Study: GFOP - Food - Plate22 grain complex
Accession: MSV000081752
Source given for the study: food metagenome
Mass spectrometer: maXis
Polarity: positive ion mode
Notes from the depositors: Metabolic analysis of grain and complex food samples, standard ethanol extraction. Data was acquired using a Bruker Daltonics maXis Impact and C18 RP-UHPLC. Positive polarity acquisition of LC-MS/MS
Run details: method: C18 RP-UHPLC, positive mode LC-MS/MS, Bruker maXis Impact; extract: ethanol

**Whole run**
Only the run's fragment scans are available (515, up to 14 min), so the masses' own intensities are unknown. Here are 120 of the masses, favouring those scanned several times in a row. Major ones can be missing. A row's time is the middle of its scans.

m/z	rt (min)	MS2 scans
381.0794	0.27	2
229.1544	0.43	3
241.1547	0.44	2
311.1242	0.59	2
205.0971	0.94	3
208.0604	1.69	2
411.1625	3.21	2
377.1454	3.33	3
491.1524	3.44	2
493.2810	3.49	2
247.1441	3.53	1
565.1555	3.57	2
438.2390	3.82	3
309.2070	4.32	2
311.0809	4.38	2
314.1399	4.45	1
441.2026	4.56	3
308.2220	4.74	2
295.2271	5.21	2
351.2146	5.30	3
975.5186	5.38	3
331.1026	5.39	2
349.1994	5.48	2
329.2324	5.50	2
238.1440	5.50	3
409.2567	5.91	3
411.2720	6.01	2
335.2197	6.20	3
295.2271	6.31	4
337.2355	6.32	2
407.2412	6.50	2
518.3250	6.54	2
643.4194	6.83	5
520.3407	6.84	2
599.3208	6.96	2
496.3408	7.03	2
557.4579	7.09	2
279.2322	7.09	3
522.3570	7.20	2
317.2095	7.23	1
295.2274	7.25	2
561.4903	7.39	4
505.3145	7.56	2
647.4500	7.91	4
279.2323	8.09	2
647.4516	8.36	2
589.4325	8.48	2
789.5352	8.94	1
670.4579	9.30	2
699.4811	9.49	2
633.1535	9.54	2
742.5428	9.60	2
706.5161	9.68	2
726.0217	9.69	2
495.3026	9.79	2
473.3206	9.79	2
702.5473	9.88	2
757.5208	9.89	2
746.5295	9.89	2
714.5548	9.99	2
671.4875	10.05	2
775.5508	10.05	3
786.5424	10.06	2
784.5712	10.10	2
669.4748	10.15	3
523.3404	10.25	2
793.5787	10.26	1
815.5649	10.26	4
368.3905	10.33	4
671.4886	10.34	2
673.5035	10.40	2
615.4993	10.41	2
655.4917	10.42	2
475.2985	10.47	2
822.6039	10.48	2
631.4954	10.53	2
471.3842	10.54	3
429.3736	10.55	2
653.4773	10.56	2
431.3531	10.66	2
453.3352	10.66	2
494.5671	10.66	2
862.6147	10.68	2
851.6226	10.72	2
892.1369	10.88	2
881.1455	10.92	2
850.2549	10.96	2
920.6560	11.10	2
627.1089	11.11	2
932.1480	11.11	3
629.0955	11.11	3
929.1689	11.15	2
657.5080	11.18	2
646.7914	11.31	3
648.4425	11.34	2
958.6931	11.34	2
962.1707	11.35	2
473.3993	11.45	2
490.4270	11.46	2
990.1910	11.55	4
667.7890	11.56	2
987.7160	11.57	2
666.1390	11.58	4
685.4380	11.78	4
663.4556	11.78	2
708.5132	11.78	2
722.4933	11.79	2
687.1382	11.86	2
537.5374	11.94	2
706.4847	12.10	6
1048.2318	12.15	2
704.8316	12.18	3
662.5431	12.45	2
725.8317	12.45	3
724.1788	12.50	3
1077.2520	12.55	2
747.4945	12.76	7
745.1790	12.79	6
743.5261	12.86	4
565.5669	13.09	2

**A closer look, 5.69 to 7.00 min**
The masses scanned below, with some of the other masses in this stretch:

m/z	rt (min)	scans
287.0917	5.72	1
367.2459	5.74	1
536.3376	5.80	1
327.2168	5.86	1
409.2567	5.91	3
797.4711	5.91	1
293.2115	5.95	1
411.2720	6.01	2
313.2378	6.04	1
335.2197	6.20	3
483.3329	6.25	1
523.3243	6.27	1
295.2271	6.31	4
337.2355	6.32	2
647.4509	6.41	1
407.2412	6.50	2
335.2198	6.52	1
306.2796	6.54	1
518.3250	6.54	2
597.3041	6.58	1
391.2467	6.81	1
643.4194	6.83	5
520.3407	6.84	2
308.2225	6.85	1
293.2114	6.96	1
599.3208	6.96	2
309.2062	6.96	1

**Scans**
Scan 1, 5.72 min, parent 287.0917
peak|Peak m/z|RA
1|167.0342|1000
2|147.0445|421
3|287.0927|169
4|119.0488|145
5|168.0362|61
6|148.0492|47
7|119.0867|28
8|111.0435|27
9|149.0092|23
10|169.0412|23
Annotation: [M+H]+ of Sakuranetin (C16H14O5); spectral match. COc1cc(O)c2c(c1)OC(c1ccc(O)cc1)CC2=O. (Phenylpropanoids and polyketides > Flavonoids).
Annotated peaks:
- 111.0435 C6H7O2+ (loss of C10H8O3)
- 119.0488 C8H7O+ (loss of C8H8O4)
- 147.0445 C9H7O2+ (loss of C7H8O3)
- 167.0342 C8H7O4+ (loss of C8H8O)
- 287.0927 C16H15O5+ (precursor)

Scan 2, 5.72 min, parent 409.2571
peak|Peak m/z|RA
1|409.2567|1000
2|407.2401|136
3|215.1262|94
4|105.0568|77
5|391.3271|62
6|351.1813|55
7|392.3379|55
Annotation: Best ion formula, uncertain: C21H38NaO6+. This scan alone may not settle the call.

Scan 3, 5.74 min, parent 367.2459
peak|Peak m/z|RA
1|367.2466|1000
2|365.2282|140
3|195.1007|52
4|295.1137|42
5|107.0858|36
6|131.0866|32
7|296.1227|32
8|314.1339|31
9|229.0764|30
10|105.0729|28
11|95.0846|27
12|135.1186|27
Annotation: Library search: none. No formula scored well. By mass alone: 131.0866 C10H11+, 107.0858 C8H11+.

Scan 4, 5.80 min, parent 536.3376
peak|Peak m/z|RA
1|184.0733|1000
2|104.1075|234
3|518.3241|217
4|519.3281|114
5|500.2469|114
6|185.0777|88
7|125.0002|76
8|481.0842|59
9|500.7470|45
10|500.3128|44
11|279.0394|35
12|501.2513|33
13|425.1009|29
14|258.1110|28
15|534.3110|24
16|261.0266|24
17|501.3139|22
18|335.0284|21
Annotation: C26H51NO8P+; most likely C26H50NO8P as [M+H]+. No structure assigned. Likely class: Glycerophospholipids.
Annotated peaks:
- 104.1075 C5H14NO+
- 125.0002 C2H6O4P+
- 184.0733 C5H15NO4P+
- 500.3128 C26H47NO6P+ (loss of 2 H2O)
- 518.3241 C26H49NO7P+ (loss of H2O)

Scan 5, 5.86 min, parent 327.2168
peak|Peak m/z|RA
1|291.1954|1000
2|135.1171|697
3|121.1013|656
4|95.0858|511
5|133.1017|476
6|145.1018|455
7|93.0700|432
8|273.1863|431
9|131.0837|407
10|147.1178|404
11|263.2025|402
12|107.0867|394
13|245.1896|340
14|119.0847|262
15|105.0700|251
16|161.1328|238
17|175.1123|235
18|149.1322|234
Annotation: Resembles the [M+H-H2O]+ spectrum of FA 18:2;O3 (m/z 311.2217); the precursor differs by +O. That gives C18H31O5+. The formula is firmer than the structure.
Annotated peaks:
- 93.0700 C7H9+
- 95.0858 C7H11+
- 105.0700 C8H9+
- 107.0867 C8H11+
- 119.0847 C9H11+
- 121.1013 C9H13+
- 133.1017 C10H13+ (loss of C8H18O5)
- 135.1171 C10H15+ (loss of C8H16O5)
- 145.1018 C11H13+
- 147.1178 C11H15+ (loss of C7H16O5)
- 149.1322 C11H17+ (loss of C7H14O5)
- 161.1328 C12H17+ (loss of C6H14O5)
- 175.1123 C12H15O+
- 245.1896 C17H25O+
- 273.1863 C18H25O2+ (loss of 3 H2O)
- 291.1954 C18H27O3+ (loss of 2 H2O)

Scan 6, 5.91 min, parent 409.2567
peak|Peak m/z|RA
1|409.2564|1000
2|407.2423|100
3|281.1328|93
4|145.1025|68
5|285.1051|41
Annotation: Best ion formula, uncertain: C21H38NaO6+.

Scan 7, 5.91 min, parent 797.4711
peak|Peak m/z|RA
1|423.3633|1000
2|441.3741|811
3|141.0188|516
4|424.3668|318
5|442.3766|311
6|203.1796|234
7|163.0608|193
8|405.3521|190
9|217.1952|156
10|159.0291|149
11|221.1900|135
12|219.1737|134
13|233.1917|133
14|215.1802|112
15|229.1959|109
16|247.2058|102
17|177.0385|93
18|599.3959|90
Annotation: Tentatively Soyasaponin III, CC1(C)CC(O)C2(C)CCC3(C)C(=CCC4C5(C)CCC(OC6OC(C(=O)O)C(O)C(O)C6OC6OC(CO)C(O)C(O)C6O)C(C)(CO)C5CCC43C)C2C1 or a related isomer (C42H68O14, [M+H]+). Likely class: Prenol lipids.
Annotated peaks:
- 141.0188 C6H5O4+
- 159.0291 C6H7O5+
- 163.0608 C6H11O5+
- 203.1796 C15H23+
- 215.1802 C16H23+
- 217.1952 C16H25+
- 219.1737 C15H23O+
- 221.1900 C15H25O+
- 229.1959 C17H25+
- 247.2058 C17H27O+
- 405.3521 C30H45+
- 423.3633 C30H47O+
- 441.3741 C30H49O2+
- 599.3959 C36H55O7+ (loss of C6H14O7)

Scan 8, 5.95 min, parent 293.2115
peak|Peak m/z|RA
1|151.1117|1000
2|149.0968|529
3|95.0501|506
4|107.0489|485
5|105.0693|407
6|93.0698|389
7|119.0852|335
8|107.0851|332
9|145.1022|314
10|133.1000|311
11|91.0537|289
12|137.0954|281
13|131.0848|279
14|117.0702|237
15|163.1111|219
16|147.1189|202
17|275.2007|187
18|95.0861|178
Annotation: Composition C18H29O3+; not identified further.
Annotated peaks:
- 91.0537 C7H7+
- 93.0698 C7H9+
- 95.0501 C6H7O+ (loss of C12H22O2)
- 95.0861 C7H11+ (loss of C11H18O3)
- 105.0693 C8H9+ (loss of C10H20O3)
- 107.0489 C7H7O+ (loss of C11H22O2)
- 107.0851 C8H11+ (loss of C10H18O3)
- 117.0702 C9H9+ (loss of C9H20O3)
- 119.0852 C9H11+ (loss of C9H18O3)
- 131.0848 C10H11+ (loss of C8H18O3)
- 137.0954 C9H13O+ (loss of C9H16O2)
- 145.1022 C11H13+ (loss of C7H16O3)
- 149.0968 C10H13O+ (loss of C8H16O2)
- 151.1117 C10H15O+ (loss of C8H14O2)
- 163.1111 C11H15O+ (loss of C7H14O2)
- 275.2007 C18H27O2+ (loss of H2O)

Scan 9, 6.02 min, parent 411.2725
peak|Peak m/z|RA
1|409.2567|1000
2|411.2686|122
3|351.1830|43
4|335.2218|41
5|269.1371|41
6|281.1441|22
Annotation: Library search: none. Candidate ion formulas, none certain: C21H40NaO6+, score 0.09.

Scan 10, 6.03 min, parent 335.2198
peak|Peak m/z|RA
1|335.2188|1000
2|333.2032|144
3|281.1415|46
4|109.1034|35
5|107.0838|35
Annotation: C18H32NaO4+; most likely C18H32O4 as [M+Na]+. No structure assigned.

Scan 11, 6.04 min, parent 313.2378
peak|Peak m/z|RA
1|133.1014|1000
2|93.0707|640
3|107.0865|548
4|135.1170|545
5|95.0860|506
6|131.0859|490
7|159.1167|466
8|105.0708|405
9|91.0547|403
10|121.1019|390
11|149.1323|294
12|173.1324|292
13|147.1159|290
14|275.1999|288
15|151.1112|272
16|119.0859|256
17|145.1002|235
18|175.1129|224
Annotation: Composition C18H33O4+; not identified further.
Annotated peaks:
- 91.0547 C7H7+
- 93.0707 C7H9+
- 95.0860 C7H11+
- 105.0708 C8H9+
- 107.0865 C8H11+
- 119.0859 C9H11+
- 121.1019 C9H13+ (loss of C9H20O4)
- 131.0859 C10H11+
- 133.1014 C10H13+
- 135.1170 C10H15+ (loss of C8H18O4)
- 149.1323 C11H17+ (loss of C7H16O4)
- 151.1112 C10H15O+ (loss of C8H18O3)
- 159.1167 C12H15+

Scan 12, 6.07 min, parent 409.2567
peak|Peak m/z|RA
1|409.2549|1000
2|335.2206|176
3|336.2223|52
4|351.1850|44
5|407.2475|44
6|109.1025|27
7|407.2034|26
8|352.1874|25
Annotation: C21H38NaO6+; most likely C21H38O6 as [M+Na]+. No structure assigned.
Candidates for C21H38O6 [M+Na]+, with the chance of each:
- 17% 6-deoxyerythronolide B, CCC1OC(=O)C(C)C(O)C(C)C(O)C(C)CC(C)C(=O)C(C)C(O)C1C
- 83% not listed

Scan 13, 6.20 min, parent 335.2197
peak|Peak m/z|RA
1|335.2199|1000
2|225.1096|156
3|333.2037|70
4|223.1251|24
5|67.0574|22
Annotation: C18H32NaO4+; most likely C18H32O4 as [M+Na]+. No structure assigned.
Annotated peaks:
- 225.1096 C10H18NaO4+ (loss of C8H14)
- 335.2199 C18H32NaO4+ (precursor)

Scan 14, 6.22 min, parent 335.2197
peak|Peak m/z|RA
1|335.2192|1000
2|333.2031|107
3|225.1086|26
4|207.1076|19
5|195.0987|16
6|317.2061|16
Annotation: C18H32NaO4+; most likely C18H32O4 as [M+Na]+. No structure assigned.

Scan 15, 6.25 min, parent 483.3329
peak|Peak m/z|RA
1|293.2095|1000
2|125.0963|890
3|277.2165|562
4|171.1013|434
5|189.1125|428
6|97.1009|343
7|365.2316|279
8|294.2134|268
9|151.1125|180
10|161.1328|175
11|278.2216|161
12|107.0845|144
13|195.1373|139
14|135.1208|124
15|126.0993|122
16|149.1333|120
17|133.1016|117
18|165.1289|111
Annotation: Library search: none. No formula scored well. By mass alone: 161.1328 C12H17+, 151.1125 C10H15O+, 149.1333 C11H17+, 133.1016 C10H13+, 125.0963 C8H13O+, 97.1009 C7H13+.

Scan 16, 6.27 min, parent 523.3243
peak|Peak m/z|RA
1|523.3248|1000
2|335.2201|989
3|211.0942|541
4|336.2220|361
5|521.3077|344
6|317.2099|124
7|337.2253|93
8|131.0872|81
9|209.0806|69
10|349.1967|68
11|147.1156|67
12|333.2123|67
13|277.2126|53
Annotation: C27H48NaO8+; most likely C27H48O8 as [M+Na]+. No structure assigned.
Annotated peaks:
- 209.0806 C11H13O4+
- 211.0942 C9H16NaO4+
- 317.2099 C18H30NaO3+
- 335.2201 C18H32NaO4+ (loss of C9H16O4)
- 523.3248 C27H48NaO8+ (precursor)

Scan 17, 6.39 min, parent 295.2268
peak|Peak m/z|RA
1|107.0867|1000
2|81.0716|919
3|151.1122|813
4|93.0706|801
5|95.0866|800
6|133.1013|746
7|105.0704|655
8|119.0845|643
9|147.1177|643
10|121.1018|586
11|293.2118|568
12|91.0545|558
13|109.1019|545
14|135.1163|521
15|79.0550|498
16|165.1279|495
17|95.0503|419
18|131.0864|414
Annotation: C18H31O3+; most likely C18H30O3 as [M+H]+. No structure assigned.
Annotated peaks:
- 79.0550 C6H7+
- 91.0545 C7H7+
- 93.0706 C7H9+
- 95.0866 C7H11+
- 105.0704 C8H9+ (loss of C10H22O3)
- 109.1019 C8H13+ (loss of C10H18O3)
- 121.1018 C9H13+ (loss of C9H18O3)
- 131.0864 C10H11+
- 133.1013 C10H13+ (loss of C8H18O3)
- 135.1163 C10H15+ (loss of C8H16O3)
- 147.1177 C11H15+ (loss of C7H16O3)
- 151.1122 C10H15O+ (loss of C8H16O2)
- 165.1279 C11H17O+ (loss of C7H14O2)

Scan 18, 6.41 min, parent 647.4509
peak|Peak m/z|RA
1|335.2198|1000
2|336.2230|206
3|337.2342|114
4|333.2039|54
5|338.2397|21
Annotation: Composition C36H64NaO8+; not identified further.
Annotated peaks:
- 333.2039 C18H30NaO4+
- 335.2198 C18H32NaO4+
- 337.2342 C18H34NaO4+

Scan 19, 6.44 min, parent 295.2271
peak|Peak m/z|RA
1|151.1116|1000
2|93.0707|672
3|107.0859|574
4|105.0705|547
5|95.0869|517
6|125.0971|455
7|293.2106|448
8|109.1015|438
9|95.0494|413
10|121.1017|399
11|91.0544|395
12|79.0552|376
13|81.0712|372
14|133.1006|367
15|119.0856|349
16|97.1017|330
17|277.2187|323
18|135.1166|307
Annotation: C18H31O3+; most likely C18H30O3 as [M+H]+. No structure assigned. Likely class: Fatty Acyls.
Annotated peaks:
- 79.0552 C6H7+
- 91.0544 C7H7+
- 93.0707 C7H9+
- 95.0494 C6H7O+
- 97.1017 C7H13+ (loss of C11H18O3)
- 105.0705 C8H9+ (loss of C10H22O3)
- 107.0859 C8H11+ (loss of C10H20O3)
- 109.1015 C8H13+ (loss of C10H18O3)
- 119.0856 C9H11+ (loss of C9H20O3)
- 121.1017 C9H13+ (loss of C9H18O3)
- 125.0971 C8H13O+ (loss of C10H18O2)
- 133.1006 C10H13+ (loss of C8H18O3)
- 135.1166 C10H15+ (loss of C8H16O3)
- 151.1116 C10H15O+ (loss of C8H16O2)

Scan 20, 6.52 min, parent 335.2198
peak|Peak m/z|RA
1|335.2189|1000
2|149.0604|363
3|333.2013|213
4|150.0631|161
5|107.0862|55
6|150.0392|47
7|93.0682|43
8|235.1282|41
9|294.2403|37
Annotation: Best ion formula, uncertain: C18H32NaO4+.

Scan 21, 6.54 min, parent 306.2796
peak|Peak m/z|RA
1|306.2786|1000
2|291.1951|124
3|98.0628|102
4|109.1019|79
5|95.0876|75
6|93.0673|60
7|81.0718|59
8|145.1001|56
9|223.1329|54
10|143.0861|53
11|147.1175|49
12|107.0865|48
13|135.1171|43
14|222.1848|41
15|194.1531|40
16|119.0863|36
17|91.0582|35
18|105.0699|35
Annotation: Best ion formula, uncertain: C20H36NO+.

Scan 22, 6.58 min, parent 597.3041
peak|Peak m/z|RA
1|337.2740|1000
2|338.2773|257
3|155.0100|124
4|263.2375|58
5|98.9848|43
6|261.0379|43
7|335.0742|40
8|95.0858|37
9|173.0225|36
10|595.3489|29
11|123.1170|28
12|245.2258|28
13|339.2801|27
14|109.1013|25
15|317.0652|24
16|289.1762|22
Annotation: A weak lead: LPI 18:2, C27H49O12P, [M+H]+.
Annotated peaks:
- 98.9848 H4O4P+
- 155.0100 C3H8O5P+
- 261.0379 C6H14O9P+
- 263.2375 C18H31O+
- 337.2740 C21H37O3+

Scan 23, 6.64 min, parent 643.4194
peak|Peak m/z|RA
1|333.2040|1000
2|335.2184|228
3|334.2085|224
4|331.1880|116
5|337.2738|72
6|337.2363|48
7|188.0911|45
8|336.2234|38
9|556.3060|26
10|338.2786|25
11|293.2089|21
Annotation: Best ion formula, uncertain: C36H60NaO8+. This scan alone may not settle the call.
Annotated peaks:
- 331.1880 C18H28NaO4+
- 333.2040 C18H30NaO4+
- 335.2184 C18H32NaO4+
- 337.2738 C21H37O3+

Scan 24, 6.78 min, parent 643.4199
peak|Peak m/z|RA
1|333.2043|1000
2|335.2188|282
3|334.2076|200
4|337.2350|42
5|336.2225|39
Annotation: Best ion formula, uncertain: C36H60NaO8+. This scan alone may not settle the call.
Annotated peaks:
- 333.2043 C18H30NaO4+
- 335.2188 C18H32NaO4+
- 337.2350 C18H34NaO4+

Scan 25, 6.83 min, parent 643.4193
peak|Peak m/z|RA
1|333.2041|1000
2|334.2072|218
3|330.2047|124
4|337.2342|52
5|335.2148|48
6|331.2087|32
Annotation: Best ion formula, uncertain: C36H60NaO8+.
Annotated peaks:
- 333.2041 C18H30NaO4+
- 337.2342 C18H34NaO4+

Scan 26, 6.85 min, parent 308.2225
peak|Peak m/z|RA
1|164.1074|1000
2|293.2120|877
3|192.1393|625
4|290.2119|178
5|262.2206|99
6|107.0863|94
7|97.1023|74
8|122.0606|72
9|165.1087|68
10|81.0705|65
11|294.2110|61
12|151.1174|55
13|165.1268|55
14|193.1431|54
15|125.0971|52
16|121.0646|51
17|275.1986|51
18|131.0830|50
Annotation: Composition C18H30NO3+; not identified further.
Annotated peaks:
- 81.0705 C6H9+
- 97.1023 C7H13+
- 107.0863 C8H11+
- 121.0646 C8H9O+ (loss of C10H21NO2)
- 122.0606 C7H8NO+ (loss of C11H22O2)
- 125.0971 C8H13O+ (loss of C10H17NO2)
- 164.1074 C10H14NO+ (loss of C8H16O2)
- 165.1268 C11H17O+ (loss of C7H13NO2)
- 192.1393 C12H18NO+ (loss of C6H12O2)
- 290.2119 C18H28NO2+ (loss of H2O)

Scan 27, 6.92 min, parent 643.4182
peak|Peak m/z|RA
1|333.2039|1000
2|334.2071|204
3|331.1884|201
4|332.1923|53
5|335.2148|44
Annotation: Best ion formula, uncertain: C36H60NaO8+. This scan alone may not settle the call.
Annotated peaks:
- 331.1884 C18H28NaO4+
- 333.2039 C18H30NaO4+

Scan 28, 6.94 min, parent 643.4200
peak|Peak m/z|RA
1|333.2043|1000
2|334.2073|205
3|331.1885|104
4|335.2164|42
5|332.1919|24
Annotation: Best ion formula, uncertain: C36H60NaO8+. This scan alone may not settle the call.
Annotated peaks:
- 331.1885 C18H28NaO4+
- 333.2043 C18H30NaO4+

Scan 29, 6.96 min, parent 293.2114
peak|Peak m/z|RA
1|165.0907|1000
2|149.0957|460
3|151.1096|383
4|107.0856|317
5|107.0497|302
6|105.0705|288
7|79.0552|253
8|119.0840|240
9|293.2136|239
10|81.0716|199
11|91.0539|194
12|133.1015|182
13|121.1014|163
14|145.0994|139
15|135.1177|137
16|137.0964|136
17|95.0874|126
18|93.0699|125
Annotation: Composition C18H29O3+; not identified further.
Annotated peaks:
- 79.0552 C6H7+
- 91.0539 C7H7+
- 93.0699 C7H9+
- 105.0705 C8H9+ (loss of C10H20O3)
- 107.0497 C7H7O+ (loss of C11H22O2)
- 107.0856 C8H11+ (loss of C10H18O3)
- 121.1014 C9H13+ (loss of C9H16O3)
- 133.1015 C10H13+ (loss of C8H16O3)
- 135.1177 C10H15+ (loss of C8H14O3)
- 137.0964 C9H13O+ (loss of C9H16O2)
- 149.0957 C10H13O+ (loss of C8H16O2)
- 165.0907 C10H13O2+ (loss of C8H16O)
- 293.2136 C18H29O3+ (precursor)

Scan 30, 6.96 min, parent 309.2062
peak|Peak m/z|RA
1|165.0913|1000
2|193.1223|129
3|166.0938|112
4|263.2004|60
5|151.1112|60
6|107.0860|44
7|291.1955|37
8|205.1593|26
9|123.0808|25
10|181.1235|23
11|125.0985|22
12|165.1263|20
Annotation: Composition C18H29O4+; not identified further.
Annotated peaks:
- 107.0860 C8H11+
- 151.1112 C10H15O+ (loss of C8H14O3)
- 165.0913 C10H13O2+ (loss of C8H16O2)
- 193.1223 C12H17O2+ (loss of C6H12O2)
- 263.2004 C17H27O2+ (loss of CH2O2)

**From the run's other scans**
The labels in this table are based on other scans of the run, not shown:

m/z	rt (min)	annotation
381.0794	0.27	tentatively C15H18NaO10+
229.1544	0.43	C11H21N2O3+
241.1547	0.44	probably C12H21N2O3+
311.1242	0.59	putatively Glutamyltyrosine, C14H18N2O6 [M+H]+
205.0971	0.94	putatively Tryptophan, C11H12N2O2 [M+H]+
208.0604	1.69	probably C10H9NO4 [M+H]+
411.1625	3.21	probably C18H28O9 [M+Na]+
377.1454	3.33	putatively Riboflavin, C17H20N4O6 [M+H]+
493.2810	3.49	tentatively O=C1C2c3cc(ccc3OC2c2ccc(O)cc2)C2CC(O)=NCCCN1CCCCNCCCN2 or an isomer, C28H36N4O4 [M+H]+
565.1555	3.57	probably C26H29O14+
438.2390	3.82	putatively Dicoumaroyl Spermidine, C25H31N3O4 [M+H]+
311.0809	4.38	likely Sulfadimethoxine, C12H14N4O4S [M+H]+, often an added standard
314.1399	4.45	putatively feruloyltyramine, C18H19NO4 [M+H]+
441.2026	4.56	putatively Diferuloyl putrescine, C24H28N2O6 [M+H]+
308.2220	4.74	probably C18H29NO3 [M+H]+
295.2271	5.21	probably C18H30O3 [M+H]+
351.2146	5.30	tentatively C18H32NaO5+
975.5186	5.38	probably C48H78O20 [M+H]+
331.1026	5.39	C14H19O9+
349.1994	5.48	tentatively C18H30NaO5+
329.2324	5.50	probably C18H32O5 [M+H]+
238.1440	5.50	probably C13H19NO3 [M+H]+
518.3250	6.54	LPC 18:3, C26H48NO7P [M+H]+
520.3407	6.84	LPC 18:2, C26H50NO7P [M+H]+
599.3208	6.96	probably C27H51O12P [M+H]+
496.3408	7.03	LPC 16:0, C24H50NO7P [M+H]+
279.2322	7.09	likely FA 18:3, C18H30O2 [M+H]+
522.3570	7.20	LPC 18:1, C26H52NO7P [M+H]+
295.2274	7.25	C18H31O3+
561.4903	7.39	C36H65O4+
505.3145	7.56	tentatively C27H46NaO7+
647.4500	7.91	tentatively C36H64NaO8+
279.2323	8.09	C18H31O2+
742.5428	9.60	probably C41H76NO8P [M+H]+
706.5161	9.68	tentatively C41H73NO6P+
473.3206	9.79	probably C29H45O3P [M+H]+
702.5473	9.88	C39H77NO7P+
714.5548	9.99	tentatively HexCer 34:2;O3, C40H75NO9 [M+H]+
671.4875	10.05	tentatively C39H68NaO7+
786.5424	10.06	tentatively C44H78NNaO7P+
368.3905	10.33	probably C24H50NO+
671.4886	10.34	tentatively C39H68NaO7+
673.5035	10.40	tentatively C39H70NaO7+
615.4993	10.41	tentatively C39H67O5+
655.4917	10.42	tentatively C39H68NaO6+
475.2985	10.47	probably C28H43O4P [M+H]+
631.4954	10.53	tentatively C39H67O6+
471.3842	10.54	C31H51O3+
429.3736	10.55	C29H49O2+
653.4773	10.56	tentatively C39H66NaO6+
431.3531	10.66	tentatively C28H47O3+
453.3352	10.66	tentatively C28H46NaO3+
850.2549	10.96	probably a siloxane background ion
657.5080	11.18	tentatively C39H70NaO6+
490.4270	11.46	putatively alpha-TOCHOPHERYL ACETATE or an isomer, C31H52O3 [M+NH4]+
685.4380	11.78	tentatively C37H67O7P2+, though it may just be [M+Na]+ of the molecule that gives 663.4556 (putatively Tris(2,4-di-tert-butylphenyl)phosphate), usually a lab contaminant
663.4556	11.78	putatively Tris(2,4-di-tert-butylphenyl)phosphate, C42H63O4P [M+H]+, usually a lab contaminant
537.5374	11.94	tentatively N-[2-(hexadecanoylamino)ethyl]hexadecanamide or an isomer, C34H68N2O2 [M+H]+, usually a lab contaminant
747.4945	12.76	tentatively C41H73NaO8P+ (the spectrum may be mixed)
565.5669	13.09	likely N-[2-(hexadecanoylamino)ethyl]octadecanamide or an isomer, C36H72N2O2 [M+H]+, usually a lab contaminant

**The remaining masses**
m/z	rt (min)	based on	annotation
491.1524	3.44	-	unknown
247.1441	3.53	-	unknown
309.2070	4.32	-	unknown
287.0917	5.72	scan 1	putatively Sakuranetin, C16H14O5 [M+H]+
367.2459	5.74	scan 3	unknown
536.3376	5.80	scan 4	probably C26H50NO8P [M+H]+
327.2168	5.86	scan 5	C18H31O5+
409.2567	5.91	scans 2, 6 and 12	probably C21H38O6 [M+Na]+
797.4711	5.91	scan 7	tentatively Soyasaponin III or an isomer, C42H68O14 [M+H]+
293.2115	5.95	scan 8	C18H29O3+
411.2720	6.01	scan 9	unknown
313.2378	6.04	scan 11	C18H33O4+
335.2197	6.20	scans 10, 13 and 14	probably C18H32O4 [M+Na]+
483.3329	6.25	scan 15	unknown
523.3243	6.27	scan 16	probably C27H48O8 [M+Na]+
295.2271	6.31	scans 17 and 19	probably C18H30O3 [M+H]+
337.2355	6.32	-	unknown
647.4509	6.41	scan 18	C36H64NaO8+
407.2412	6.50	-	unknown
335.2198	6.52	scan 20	tentatively C18H32NaO4+
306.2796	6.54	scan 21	tentatively C20H36NO+
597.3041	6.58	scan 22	tentatively LPI 18:2, C27H49O12P [M+H]+
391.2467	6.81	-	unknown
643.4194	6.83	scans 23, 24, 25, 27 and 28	tentatively C36H60NaO8+
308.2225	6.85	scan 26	C18H30NO3+
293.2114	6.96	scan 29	C18H29O3+
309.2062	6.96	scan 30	C18H29O4+
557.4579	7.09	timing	probably [2M+H]+ of the molecule that gives 279.2322 (likely FA 18:3)
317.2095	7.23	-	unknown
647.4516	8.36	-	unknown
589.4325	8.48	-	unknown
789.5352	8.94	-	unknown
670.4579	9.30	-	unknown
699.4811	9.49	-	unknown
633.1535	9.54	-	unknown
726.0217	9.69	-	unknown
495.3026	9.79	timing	probably [M+Na]+ of the molecule that gives 473.3206 (C29H45O3P)
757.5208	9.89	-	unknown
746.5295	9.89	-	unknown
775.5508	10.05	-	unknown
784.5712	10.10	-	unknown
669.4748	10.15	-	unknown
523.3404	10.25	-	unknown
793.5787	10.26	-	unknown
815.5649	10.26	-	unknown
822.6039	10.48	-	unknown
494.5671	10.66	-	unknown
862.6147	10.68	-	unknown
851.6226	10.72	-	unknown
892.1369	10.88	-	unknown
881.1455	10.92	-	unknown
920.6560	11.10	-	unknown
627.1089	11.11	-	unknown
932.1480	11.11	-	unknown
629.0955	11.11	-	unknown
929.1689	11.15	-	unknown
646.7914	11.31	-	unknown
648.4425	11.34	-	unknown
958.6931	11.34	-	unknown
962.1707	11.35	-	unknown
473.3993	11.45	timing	probably [M+H]+ of the molecule that gives 490.4270 (putatively alpha-TOCHOPHERYL ACETATE or an isomer)
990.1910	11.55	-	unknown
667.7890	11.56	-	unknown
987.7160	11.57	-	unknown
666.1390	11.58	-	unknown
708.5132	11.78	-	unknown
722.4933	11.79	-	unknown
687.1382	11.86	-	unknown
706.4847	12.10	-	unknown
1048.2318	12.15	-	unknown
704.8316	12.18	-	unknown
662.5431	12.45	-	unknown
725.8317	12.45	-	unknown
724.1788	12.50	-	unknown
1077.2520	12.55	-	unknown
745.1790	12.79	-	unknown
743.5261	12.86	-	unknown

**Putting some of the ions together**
- At 7.09 min, 2 masses probably come from one molecule, likely FA 18:3 (C18H30O2): 279.2322 [M+H]+ and 557.4579 [2M+H]+.
- At 9.79 min, 2 masses probably come from one molecule, C29H45O3P: 473.3206 [M+H]+ and 495.3026 [M+Na]+.
- At 11.46 min, 2 masses probably come from one molecule, putatively alpha-TOCHOPHERYL ACETATE or an isomer (C31H52O3): 490.4270 [M+NH4]+ and 473.3993 [M+H]+.